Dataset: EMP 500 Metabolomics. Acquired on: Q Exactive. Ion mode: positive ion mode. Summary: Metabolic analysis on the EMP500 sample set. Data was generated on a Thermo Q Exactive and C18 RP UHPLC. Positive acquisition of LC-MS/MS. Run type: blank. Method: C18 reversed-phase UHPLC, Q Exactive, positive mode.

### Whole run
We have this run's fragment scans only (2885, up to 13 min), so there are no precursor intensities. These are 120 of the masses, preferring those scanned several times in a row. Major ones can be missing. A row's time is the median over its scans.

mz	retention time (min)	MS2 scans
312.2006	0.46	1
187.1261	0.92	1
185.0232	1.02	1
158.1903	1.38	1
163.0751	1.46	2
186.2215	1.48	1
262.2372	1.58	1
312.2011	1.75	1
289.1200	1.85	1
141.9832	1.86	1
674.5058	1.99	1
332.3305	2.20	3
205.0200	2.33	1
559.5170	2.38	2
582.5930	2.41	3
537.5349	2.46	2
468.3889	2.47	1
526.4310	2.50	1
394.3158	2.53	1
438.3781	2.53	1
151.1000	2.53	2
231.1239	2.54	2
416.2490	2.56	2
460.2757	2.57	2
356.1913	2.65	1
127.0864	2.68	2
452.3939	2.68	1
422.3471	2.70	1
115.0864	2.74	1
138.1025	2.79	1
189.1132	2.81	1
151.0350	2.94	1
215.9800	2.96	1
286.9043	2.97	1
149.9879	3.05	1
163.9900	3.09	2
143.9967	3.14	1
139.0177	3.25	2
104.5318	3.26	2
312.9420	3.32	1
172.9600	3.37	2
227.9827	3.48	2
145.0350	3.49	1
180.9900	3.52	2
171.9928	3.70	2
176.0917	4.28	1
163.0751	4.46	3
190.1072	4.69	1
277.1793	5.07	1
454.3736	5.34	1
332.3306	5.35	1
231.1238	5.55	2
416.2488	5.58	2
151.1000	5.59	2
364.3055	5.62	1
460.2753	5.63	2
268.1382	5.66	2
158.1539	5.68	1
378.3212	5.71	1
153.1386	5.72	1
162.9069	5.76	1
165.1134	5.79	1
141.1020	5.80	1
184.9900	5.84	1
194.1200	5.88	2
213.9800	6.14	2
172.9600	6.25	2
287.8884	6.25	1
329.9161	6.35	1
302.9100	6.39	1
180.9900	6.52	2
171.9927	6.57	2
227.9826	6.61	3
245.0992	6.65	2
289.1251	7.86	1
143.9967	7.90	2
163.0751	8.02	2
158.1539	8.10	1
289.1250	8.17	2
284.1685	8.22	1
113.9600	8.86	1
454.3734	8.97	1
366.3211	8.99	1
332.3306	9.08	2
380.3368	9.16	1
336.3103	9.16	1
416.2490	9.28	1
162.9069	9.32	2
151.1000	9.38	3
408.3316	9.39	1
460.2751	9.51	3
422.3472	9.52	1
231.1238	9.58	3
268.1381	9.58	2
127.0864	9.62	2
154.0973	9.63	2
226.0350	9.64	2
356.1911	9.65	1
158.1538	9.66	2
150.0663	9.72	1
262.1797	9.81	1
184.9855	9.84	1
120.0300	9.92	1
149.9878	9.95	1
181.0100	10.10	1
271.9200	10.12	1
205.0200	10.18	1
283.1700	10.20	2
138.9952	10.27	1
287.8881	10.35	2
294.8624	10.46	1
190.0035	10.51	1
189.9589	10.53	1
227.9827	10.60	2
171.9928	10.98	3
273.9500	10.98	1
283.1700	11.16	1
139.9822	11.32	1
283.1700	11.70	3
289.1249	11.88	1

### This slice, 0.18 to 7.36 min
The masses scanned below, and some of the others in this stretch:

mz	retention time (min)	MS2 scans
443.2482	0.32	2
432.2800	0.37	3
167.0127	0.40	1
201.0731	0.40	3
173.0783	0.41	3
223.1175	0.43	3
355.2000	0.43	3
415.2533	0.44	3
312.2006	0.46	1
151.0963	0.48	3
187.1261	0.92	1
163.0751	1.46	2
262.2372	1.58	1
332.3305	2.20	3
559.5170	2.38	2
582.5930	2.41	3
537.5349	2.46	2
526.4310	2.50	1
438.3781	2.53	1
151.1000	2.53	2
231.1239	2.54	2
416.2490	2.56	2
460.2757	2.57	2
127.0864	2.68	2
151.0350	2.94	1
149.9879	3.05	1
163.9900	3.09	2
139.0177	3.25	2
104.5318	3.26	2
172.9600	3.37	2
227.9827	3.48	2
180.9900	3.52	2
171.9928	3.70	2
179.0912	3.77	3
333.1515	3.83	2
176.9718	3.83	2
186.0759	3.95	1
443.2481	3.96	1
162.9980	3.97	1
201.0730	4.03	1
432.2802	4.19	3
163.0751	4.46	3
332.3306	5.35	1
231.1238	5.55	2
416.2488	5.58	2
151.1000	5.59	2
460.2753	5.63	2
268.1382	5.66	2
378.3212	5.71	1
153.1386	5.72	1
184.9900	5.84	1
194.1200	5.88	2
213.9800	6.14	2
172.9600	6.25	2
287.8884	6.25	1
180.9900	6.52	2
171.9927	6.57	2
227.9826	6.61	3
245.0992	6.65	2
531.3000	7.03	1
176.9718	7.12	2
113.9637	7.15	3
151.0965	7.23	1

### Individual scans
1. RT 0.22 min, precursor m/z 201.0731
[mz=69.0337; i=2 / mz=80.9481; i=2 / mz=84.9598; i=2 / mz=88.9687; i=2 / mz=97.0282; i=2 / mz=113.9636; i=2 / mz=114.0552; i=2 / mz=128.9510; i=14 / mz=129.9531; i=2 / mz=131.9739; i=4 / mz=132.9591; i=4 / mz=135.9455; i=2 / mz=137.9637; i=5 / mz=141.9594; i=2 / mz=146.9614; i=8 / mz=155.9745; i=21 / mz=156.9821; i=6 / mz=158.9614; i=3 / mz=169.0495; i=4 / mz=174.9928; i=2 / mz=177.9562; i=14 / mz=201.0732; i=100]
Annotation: Reads as inorganic or metal-containing ion.

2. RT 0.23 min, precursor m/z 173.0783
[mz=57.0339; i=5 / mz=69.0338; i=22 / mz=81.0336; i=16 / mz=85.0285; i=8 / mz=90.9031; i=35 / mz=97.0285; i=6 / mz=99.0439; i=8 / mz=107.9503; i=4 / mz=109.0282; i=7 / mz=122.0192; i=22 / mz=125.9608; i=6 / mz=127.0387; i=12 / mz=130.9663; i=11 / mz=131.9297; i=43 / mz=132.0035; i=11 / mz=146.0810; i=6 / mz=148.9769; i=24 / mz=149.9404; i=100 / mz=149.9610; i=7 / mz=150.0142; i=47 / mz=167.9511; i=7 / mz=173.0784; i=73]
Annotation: Best ion formula, uncertain: C6H14NaO4+. Some main peaks are unassigned, so the spectrum may be mixed.

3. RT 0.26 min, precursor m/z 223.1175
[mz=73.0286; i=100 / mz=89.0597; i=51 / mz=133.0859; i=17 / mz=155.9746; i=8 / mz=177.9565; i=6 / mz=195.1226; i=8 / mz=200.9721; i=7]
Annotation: Tentatively 2-[2-[2-(2-hydroxyethoxy)ethoxy]ethoxy]ethyl formate, O=COCCOCCOCCOCCO or a related isomer (C9H18O6, [M+H]+). Class: Carboxylic acids and derivatives.
Peak formulas, by exact mass:
- 73.0286 = C3H5O2+
- 89.0597 = C4H9O2+
- 195.1226 = C8H19O5+ (loss of CO)
Possible structures for C9H18O6 [M+H]+ (probability):
- 2-[2-[2-(2-hydroxyethoxy)ethoxy]ethoxy]ethyl formate, O=COCCOCCOCCOCCO: 44%
- other: 56%

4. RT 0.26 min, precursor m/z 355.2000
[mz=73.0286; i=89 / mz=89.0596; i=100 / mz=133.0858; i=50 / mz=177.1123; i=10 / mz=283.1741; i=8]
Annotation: By mass alone: 89.0596 C4H9O2+, 73.0286 C3H5O2+. Tentative formulas, best first: C17H33NaO4P+, score 0.27.

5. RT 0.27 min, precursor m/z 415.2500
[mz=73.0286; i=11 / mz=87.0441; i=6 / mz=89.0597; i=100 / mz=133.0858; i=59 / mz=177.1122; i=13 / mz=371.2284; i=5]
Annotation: Tentative formulas, best first: C22H39O5S+, score 0.89. Top candidate: [M+H]+ of C22H38O5S. If C22H39O5S+: assigned product ions: 87.0441 C4H7O2+, 73.0286 C3H5O2+.

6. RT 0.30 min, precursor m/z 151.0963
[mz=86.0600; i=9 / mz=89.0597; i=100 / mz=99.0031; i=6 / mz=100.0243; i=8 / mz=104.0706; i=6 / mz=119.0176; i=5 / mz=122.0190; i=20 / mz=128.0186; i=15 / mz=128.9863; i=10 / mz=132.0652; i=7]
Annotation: Tentatively Triethylene glycol, OCCOCCOCCO or a related isomer (C6H14O4, [M+H]+).
Peak formulas, by exact mass:
- 89.0597 = C4H9O2+ (loss of C2H6O2)
Possible structures for C6H14O4 [M+H]+ (probability):
- Triethylene glycol, OCCOCCOCCO: 47%
- other: 53%

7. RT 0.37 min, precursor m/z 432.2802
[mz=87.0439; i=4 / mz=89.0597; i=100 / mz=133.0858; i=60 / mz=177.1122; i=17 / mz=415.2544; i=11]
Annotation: Likely Nonaethylene glycol, OCCOCCOCCOCCOCCOCCOCCOCCOCCO (C18H38O10, [M+NH4]+).
Peak formulas, by exact mass:
- 87.0439 = C4H7O2+
- 89.0597 = C4H9O2+
- 177.1122 = C8H17O4+
- 415.2544 = C18H39O10+ (loss of NH3)
Possible structures for C18H38O10 [M+NH4]+ (probability):
- Nonaethylene glycol, OCCOCCOCCOCCOCCOCCOCCOCCOCCO: 87%
- other: 13%

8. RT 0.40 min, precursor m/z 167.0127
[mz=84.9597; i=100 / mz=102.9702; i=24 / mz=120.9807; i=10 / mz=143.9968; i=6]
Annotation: Reads as inorganic or metal-containing ion.

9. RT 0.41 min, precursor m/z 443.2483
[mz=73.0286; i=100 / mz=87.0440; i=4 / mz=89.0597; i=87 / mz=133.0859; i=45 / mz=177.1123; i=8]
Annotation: Likely formula C19H38O11 ([M+H]+, ion C19H39O11+).
Peak formulas, by exact mass:
- 73.0286 = C3H5O2+
- 87.0440 = C4H7O2+
- 89.0597 = C4H9O2+
- 177.1123 = C8H17O4+
Possible structures for C19H38O11 [M+H]+ (probability):
- O=COCCOCCOCCOCCOCCOCCOCCOCCOCCO (in silico): 17%
- O=C(O)CCOCCOCCOCCOCCOCCOCCOCCOCCO: 5%
- other: 78%

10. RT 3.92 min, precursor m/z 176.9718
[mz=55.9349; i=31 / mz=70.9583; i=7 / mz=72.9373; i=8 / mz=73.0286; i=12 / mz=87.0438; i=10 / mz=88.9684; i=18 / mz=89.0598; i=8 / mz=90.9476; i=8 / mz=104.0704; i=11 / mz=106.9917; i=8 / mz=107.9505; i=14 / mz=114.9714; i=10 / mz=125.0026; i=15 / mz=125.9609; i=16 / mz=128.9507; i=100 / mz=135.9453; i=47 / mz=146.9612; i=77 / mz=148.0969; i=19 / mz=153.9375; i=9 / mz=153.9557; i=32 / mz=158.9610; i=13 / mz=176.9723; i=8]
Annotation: Reads as inorganic or metal-containing ion.

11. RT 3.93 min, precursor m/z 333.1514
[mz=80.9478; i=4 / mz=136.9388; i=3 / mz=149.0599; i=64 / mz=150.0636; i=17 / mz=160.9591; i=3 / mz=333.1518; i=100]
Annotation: Tentatively O=COCCOCCOCCOCCOCCOCCO (C13H26O8, [M+Na]+). This ion alone may not settle the call.
Peak formulas, by exact mass:
- 149.0599 = C9H9O2+
- 333.1518 = precursor

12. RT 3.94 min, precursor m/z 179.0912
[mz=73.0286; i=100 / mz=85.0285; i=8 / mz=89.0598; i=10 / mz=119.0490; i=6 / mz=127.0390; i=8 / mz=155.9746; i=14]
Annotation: Best ion formula, uncertain: C7H15O5+.
Peak formulas, by exact mass:
- 73.0286 = C3H5O2+
- 85.0285 = C4H5O2+
- 89.0598 = C4H9O2+ (loss of C3H6O3)
- 127.0390 = C6H7O3+
Possible structures for C7H14O5 [M+H]+ (probability):
- 2-[2-(2-hydroxyethoxy)ethoxy]ethyl formate, O=COCCOCCOCCO: 22%
- other: 78%

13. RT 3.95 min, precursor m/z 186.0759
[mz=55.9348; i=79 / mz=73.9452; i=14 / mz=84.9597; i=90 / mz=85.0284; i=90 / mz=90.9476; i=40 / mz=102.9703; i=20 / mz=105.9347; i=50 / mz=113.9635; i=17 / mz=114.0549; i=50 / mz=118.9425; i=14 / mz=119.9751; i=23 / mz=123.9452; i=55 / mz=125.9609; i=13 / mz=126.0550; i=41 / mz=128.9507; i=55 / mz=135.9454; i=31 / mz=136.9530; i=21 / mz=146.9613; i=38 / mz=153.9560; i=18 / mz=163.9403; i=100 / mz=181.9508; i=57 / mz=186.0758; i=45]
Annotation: Reads as inorganic or metal-containing ion.

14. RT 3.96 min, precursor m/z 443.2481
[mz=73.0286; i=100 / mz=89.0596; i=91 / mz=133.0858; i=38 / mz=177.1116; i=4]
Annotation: Likely formula C19H38O11 ([M+H]+, ion C19H39O11+).
Peak formulas, by exact mass:
- 73.0286 = C3H5O2+
- 89.0596 = C4H9O2+
- 177.1116 = C8H17O4+
Possible structures for C19H38O11 [M+H]+ (probability):
- O=COCCOCCOCCOCCOCCOCCOCCOCCOCCO (in silico): 17%
- O=C(O)CCOCCOCCOCCOCCOCCOCCOCCOCCO: 5%
- other: 78%

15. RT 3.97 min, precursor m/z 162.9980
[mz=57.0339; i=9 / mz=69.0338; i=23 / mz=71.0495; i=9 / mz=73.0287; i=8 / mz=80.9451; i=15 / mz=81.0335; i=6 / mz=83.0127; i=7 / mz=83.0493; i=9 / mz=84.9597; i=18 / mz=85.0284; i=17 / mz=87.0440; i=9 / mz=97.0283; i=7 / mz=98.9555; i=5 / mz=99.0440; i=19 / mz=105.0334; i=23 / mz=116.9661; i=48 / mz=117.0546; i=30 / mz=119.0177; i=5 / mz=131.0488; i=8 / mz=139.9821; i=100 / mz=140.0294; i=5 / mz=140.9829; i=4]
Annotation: Reads as inorganic or metal-containing ion. This scan alone may not settle the call.

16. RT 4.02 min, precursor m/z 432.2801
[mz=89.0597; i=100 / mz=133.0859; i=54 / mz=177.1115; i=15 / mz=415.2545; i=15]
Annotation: Likely Nonaethylene glycol, OCCOCCOCCOCCOCCOCCOCCOCCOCCO (C18H38O10, [M+NH4]+).
Peak formulas, by exact mass:
- 89.0597 = C4H9O2+
- 177.1115 = C8H17O4+
- 415.2545 = C18H39O10+ (loss of NH3)
Possible structures for C18H38O10 [M+NH4]+ (probability):
- Nonaethylene glycol, OCCOCCOCCOCCOCCOCCOCCOCCOCCO: 87%
- other: 13%

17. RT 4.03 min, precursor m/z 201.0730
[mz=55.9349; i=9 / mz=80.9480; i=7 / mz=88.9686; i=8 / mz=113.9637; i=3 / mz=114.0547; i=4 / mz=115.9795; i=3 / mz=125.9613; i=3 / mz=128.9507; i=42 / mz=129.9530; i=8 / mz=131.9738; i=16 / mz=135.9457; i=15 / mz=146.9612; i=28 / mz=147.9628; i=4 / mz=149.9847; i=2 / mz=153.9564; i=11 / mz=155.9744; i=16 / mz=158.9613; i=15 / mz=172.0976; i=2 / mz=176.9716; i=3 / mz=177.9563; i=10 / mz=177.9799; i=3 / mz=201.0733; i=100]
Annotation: Reads as inorganic or metal-containing ion.

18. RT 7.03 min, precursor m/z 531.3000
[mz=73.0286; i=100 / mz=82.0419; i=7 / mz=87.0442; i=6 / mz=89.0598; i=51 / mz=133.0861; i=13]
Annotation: Best ion formula, uncertain: C23H47O13+.
Peak formulas, by exact mass:
- 73.0286 = C3H5O2+
- 87.0442 = C4H7O2+
- 89.0598 = C4H9O2+
Possible structures for C23H46O13 [M+H]+ (probability):
- O=C(O)CCOCCOCCOCCOCCOCCOCCOCCOCCOCCOCCO: 11%
- O=COCCOCCOCCOCCOCCOCCOCCOCCOCCOCCOCCO (in silico): 7%
- COC(=O)COCCOCCOCCOCCOCCOCCOCCOCCOCCOCCO: 6%
- other: 76%

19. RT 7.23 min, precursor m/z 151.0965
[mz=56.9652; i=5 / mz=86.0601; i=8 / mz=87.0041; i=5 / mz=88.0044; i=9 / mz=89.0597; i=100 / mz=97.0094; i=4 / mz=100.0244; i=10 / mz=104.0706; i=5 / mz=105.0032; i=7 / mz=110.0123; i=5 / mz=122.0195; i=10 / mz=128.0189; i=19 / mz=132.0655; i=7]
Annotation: Tentatively Triethylene glycol, OCCOCCOCCO or a related isomer (C6H14O4, [M+H]+).
Peak formulas, by exact mass:
- 89.0597 = C4H9O2+ (loss of C2H6O2)
Possible structures for C6H14O4 [M+H]+ (probability):
- Triethylene glycol, OCCOCCOCCO: 46%
- other: 54%

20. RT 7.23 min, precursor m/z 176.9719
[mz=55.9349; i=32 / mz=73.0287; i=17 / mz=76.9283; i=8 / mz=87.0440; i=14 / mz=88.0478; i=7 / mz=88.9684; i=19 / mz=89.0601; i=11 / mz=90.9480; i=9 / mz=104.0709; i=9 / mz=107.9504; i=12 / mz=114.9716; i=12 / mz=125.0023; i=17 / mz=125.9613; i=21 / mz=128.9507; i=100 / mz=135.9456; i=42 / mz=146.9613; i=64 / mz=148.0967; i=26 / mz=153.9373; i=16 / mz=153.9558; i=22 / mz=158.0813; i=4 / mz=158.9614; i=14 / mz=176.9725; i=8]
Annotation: Reads as inorganic or metal-containing ion.

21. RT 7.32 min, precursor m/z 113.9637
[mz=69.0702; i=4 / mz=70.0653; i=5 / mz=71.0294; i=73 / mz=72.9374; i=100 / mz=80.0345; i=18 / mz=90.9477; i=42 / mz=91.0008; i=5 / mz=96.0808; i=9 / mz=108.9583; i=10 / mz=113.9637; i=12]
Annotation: Likely iron adduct ion: FeC2H4NO+.

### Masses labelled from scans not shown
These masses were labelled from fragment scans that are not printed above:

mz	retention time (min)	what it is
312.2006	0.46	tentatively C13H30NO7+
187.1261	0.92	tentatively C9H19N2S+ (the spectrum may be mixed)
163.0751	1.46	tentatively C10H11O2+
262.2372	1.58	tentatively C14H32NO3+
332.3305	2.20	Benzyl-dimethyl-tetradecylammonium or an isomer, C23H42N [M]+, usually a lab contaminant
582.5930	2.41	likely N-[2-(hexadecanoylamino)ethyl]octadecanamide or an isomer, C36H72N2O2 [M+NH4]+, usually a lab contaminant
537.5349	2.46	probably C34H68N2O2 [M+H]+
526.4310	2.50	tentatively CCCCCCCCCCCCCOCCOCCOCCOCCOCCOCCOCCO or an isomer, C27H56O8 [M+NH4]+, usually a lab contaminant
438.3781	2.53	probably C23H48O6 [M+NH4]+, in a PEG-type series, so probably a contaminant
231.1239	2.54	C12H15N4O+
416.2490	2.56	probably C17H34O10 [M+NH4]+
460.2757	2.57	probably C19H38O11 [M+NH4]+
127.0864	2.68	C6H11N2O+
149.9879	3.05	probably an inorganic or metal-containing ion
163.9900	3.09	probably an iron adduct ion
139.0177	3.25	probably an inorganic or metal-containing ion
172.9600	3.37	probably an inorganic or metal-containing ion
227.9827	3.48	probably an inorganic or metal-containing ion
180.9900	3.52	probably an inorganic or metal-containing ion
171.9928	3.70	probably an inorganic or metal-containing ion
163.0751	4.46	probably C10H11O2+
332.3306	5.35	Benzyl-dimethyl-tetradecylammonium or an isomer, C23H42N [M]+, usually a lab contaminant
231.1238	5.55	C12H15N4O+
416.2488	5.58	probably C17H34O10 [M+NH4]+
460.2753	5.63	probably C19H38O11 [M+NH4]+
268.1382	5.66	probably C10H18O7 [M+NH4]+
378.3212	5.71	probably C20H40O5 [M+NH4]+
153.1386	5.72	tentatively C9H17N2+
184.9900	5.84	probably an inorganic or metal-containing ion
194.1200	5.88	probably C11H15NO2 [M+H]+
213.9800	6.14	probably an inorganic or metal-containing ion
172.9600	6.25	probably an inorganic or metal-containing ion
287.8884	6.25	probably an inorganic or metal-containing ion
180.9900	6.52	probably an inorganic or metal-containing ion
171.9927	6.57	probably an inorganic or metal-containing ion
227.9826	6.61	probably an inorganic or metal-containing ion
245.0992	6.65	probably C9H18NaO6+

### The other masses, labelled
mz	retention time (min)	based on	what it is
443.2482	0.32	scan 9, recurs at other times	probably C19H38O11 [M+H]+ (perhaps background, or a peak's tail)
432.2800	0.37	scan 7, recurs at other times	likely Nonaethylene glycol, C18H38O10 [M+NH4]+, usually a lab contaminant (perhaps background, or a peak's tail)
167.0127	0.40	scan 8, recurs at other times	probably an inorganic or metal-containing ion (perhaps background, or a peak's tail)
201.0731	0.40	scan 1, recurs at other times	probably an inorganic or metal-containing ion (perhaps background, or a peak's tail)
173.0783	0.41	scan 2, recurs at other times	tentatively C6H14NaO4+ (the spectrum may be mixed) (perhaps background, or a peak's tail)
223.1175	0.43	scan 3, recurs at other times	tentatively 2-[2-[2-(2-hydroxyethoxy)ethoxy]ethoxy]ethyl formate or an isomer, C9H18O6 [M+H]+, usually a lab contaminant (perhaps background, or a peak's tail)
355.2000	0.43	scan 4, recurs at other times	unknown (perhaps background, or a peak's tail)
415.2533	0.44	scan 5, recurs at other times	unknown (perhaps background, or a peak's tail)
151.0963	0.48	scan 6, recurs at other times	tentatively Triethylene glycol or an isomer, C6H14O4 [M+H]+, usually a lab contaminant (perhaps background, or a peak's tail)
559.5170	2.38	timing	probably [M+Na]+ of the molecule that gives 537.5349 (C34H68N2O2)
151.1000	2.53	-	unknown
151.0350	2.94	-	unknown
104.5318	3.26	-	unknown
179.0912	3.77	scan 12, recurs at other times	tentatively C7H15O5+ (perhaps background, or a peak's tail)
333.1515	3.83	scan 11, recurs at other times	tentatively O=COCCOCCOCCOCCOCCOCCO, C13H26O8 [M+Na]+, usually a lab contaminant (perhaps background, or a peak's tail)
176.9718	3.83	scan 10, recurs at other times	probably an inorganic or metal-containing ion (perhaps background, or a peak's tail)
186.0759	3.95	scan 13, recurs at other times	probably an inorganic or metal-containing ion (perhaps background, or a peak's tail)
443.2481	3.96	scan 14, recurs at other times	probably C19H38O11 [M+H]+ (perhaps background, or a peak's tail)
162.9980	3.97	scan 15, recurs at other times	probably an inorganic or metal-containing ion (perhaps background, or a peak's tail)
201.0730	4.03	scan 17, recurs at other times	probably an inorganic or metal-containing ion (perhaps background, or a peak's tail)
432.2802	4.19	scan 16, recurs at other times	likely Nonaethylene glycol, C18H38O10 [M+NH4]+, usually a lab contaminant (perhaps background, or a peak's tail)
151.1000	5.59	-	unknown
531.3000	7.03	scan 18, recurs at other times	tentatively C23H47O13+ (perhaps background, or a peak's tail)
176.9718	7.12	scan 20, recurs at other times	probably an inorganic or metal-containing ion (perhaps background, or a peak's tail)
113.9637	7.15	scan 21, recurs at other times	probably an iron adduct ion (perhaps background, or a peak's tail)
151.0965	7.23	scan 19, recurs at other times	tentatively Triethylene glycol or an isomer, C6H14O4 [M+H]+, usually a lab contaminant (perhaps background, or a peak's tail)

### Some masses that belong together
- At 2.46 min, 2 masses probably come from one molecule, C34H68N2O2: 537.5349 [M+H]+ and 559.5170 [M+Na]+.